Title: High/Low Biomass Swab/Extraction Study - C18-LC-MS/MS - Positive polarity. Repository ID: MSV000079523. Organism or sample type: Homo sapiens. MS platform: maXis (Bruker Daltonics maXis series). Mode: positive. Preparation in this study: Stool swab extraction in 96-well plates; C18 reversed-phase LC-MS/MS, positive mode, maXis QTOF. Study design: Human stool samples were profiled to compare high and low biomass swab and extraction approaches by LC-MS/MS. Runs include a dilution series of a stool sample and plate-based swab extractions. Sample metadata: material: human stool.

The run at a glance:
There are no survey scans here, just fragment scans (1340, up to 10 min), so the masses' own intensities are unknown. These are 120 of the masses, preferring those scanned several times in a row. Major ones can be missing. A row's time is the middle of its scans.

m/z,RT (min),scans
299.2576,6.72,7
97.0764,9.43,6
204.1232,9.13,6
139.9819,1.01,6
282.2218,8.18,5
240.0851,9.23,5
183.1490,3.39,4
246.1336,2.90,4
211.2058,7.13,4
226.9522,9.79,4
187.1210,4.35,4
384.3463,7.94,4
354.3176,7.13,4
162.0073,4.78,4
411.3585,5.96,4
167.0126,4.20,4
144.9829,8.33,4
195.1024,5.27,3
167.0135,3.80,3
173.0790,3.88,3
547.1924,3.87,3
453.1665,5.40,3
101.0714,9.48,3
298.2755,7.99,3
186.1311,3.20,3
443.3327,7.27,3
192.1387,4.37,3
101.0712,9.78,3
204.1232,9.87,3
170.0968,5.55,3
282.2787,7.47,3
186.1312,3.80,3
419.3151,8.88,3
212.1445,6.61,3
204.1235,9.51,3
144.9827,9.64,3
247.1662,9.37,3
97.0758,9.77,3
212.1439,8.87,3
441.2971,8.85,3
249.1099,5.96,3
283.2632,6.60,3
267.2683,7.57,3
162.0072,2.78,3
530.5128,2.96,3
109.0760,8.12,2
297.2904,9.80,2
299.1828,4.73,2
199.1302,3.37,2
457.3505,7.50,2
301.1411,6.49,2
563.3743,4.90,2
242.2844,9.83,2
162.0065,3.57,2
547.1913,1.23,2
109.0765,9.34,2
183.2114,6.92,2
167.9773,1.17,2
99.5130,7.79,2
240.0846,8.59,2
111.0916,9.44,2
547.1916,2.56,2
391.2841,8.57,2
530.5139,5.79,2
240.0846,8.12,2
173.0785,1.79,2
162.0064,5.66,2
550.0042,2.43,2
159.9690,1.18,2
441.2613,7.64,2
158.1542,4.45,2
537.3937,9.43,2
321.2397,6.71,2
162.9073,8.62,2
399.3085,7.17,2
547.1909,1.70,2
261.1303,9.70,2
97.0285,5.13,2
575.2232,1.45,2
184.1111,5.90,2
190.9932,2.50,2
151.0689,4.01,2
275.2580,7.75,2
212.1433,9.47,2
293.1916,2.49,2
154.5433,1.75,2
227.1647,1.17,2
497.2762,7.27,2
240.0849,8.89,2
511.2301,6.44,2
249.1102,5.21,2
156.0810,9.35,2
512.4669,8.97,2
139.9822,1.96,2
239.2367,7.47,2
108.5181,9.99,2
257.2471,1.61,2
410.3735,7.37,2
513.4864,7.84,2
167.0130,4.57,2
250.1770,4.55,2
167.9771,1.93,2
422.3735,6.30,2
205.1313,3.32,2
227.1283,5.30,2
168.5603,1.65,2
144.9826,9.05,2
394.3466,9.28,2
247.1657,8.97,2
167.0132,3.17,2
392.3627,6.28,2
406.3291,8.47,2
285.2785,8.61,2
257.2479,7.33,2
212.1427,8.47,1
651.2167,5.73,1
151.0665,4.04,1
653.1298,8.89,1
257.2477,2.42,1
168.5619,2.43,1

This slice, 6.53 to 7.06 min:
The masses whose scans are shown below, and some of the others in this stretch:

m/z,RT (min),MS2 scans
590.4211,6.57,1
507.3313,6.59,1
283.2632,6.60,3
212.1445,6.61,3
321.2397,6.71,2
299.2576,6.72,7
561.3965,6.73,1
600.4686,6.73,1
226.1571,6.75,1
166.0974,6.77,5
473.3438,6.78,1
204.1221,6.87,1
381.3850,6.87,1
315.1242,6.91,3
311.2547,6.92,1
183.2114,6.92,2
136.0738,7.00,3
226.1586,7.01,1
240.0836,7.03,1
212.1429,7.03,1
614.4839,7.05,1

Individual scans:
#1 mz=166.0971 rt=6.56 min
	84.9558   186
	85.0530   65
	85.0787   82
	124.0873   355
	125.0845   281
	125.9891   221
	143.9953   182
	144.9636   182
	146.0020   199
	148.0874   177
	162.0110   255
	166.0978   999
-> Mass differences fit H2O to 148.0874, C2H2O to 124.0873.

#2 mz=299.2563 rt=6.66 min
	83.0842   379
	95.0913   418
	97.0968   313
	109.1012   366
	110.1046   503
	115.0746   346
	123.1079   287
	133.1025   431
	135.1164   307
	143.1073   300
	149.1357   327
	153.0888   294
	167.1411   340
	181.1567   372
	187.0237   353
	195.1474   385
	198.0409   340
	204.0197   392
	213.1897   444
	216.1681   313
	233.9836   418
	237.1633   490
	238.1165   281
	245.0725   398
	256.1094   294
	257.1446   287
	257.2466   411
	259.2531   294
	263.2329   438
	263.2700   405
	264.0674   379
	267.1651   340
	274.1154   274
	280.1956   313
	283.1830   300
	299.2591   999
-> Ion formula probably C18H35O3+. This scan alone may not settle the call. Some main peaks are unassigned, so the spectrum may be mixed.

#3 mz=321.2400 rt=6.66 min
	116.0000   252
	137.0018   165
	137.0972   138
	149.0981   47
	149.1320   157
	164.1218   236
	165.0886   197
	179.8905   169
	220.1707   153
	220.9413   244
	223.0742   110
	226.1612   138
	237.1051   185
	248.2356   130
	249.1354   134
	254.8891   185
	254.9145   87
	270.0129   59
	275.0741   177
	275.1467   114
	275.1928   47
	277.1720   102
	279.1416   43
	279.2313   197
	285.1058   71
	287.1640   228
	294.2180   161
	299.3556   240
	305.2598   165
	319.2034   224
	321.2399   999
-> Ion formula probably C18H34NaO3+. This ion alone may not settle the call. Some main peaks are unassigned, so the spectrum may be mixed.

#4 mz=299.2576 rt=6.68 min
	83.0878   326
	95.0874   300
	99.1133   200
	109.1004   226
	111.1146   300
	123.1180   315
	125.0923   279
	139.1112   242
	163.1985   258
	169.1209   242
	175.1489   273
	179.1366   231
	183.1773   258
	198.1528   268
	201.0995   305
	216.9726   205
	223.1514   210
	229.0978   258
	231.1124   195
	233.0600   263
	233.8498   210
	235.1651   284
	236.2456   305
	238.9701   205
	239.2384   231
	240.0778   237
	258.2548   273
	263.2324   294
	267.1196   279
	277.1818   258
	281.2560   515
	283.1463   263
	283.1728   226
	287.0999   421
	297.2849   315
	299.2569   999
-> Ion formula probably C18H35O3+. This scan alone may not settle the call. Some main peaks are unassigned, so the spectrum may be mixed.

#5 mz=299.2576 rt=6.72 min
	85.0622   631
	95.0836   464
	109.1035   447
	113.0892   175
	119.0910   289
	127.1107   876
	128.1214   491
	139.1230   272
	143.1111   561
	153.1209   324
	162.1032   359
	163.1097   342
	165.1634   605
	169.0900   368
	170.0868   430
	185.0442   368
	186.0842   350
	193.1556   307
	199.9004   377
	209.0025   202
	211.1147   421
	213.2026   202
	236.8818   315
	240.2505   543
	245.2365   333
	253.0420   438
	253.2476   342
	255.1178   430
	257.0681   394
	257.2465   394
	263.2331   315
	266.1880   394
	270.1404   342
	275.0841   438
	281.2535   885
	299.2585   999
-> Ion formula probably C18H35O3+. Some main peaks are unassigned, so the spectrum may be mixed.

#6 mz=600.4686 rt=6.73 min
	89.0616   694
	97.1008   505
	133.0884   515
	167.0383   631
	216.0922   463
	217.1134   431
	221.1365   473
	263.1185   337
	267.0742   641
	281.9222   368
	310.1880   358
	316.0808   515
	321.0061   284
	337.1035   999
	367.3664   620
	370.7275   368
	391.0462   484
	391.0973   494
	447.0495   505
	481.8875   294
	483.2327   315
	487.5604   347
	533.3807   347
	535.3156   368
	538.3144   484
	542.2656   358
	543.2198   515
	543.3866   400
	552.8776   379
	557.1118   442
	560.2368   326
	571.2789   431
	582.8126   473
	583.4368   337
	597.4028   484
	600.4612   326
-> Ion formula probably C30H66NO10+. Some main peaks are unassigned, so the spectrum may be mixed.

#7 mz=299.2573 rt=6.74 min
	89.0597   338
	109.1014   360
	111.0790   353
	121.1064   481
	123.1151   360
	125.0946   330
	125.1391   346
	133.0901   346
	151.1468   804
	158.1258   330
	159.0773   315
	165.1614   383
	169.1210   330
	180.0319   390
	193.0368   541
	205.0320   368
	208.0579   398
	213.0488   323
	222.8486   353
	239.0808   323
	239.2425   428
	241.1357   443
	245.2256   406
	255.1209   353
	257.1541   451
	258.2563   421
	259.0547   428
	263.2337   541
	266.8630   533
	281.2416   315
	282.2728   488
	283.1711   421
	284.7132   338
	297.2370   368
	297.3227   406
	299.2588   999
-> Ion formula probably C18H35O3+. Some main peaks are unassigned, so the spectrum may be mixed.

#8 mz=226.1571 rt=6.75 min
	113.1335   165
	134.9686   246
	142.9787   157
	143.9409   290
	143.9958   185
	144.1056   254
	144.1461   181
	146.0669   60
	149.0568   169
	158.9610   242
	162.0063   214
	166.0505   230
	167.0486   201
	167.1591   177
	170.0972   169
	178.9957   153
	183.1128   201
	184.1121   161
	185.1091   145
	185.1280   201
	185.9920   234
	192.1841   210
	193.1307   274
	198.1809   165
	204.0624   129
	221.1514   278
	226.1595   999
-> Small ions: 113.1335 C8H17+.

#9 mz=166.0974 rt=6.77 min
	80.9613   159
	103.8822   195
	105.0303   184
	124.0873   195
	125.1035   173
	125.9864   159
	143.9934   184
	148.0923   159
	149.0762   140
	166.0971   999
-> Ion formula probably C8H12N3O+. This scan alone may not settle the call. Some main peaks are unassigned, so the spectrum may be mixed.

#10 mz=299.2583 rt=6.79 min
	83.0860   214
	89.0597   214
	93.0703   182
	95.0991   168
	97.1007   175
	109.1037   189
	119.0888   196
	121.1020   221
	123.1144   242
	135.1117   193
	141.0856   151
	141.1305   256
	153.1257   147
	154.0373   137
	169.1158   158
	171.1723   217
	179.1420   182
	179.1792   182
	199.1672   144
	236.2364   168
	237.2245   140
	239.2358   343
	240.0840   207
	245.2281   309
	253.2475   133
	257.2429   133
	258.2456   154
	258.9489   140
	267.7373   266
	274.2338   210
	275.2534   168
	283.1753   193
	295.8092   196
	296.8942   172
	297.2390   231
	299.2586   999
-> Ion formula probably C18H35O3+. Some main peaks are unassigned, so the spectrum may be mixed.

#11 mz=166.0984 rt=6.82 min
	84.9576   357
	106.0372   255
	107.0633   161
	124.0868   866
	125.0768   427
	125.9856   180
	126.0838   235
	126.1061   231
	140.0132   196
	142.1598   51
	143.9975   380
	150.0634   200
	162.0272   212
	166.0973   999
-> Ion formula probably C8H12N3O+. This scan alone may not settle the call. Some main peaks are unassigned, so the spectrum may be mixed.

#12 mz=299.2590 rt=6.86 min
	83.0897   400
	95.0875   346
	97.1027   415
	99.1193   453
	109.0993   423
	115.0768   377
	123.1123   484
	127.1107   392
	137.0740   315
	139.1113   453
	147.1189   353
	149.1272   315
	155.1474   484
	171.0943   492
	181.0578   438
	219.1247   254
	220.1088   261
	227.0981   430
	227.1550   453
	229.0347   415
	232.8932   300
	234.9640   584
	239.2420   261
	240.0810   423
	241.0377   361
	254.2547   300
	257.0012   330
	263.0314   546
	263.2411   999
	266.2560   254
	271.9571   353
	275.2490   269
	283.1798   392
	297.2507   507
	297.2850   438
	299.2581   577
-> Ion formula probably C18H35O3+. Some main peaks are unassigned, so the spectrum may be mixed.

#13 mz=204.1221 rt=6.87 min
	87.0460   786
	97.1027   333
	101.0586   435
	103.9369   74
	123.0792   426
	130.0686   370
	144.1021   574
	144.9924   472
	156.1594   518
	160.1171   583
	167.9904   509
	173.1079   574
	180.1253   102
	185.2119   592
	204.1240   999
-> Mass differences fit C2H4O2 to 144.1021.

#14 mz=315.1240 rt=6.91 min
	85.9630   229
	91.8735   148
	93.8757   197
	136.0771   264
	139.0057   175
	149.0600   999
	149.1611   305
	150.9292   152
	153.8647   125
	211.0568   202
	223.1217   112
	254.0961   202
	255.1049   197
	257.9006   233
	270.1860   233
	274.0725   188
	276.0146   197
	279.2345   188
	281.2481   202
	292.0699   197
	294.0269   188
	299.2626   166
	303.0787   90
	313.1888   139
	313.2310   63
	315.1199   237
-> Ion formula probably C18H19O5+. This scan alone may not settle the call. Some main peaks are unassigned, so the spectrum may be mixed.

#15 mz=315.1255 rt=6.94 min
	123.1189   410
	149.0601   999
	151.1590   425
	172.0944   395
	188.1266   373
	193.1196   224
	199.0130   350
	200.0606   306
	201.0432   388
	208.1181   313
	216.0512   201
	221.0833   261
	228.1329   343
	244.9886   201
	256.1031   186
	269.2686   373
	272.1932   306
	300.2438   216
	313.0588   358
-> Ion formula probably C18H19O5+. This scan alone may not settle the call. Some main peaks are unassigned, so the spectrum may be mixed.

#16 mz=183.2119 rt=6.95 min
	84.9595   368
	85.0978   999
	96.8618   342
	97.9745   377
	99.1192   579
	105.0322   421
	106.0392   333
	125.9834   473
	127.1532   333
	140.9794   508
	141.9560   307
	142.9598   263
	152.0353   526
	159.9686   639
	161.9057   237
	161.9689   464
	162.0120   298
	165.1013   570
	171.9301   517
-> Ion formula probably C13H27+. Possibly formed in the source. Some main peaks are unassigned, so the spectrum may be mixed.

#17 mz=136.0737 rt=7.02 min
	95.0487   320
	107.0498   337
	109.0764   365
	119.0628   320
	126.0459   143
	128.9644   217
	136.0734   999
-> Ion formula probably C6H11NNaO+. This ion alone may not settle the call.

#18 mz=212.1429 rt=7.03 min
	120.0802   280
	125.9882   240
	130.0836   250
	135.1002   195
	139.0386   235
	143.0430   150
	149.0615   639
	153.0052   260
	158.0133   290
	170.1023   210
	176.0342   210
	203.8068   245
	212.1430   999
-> Ion formula probably C15H18N+. This scan alone may not settle the call. Some main peaks are unassigned, so the spectrum may be mixed.

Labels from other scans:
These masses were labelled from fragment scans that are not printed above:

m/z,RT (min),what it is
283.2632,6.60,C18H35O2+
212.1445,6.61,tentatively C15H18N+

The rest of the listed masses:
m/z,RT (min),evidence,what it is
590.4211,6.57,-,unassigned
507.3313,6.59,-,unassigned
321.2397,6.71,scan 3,tentatively C18H34NaO3+ (the spectrum may be mixed)
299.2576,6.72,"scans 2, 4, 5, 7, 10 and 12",tentatively C18H35O3+ (the spectrum may be mixed)
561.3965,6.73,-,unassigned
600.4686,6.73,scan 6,tentatively C30H66NO10+ (the spectrum may be mixed)
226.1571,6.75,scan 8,unassigned
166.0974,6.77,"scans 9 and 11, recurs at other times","tentatively C8H12N3O+ (the spectrum may be mixed) (perhaps background, or a peak's tail)"
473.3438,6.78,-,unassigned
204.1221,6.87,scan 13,unassigned
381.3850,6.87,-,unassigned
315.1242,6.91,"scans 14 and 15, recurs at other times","tentatively C18H19O5+ (the spectrum may be mixed) (perhaps background, or a peak's tail)"
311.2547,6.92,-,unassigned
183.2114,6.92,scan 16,tentatively C13H27+ (the spectrum may be mixed)
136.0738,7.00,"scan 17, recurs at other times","tentatively C6H11NNaO+ (perhaps background, or a peak's tail)"
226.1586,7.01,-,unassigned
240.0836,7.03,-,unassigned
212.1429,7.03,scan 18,tentatively C15H18N+ (the spectrum may be mixed)
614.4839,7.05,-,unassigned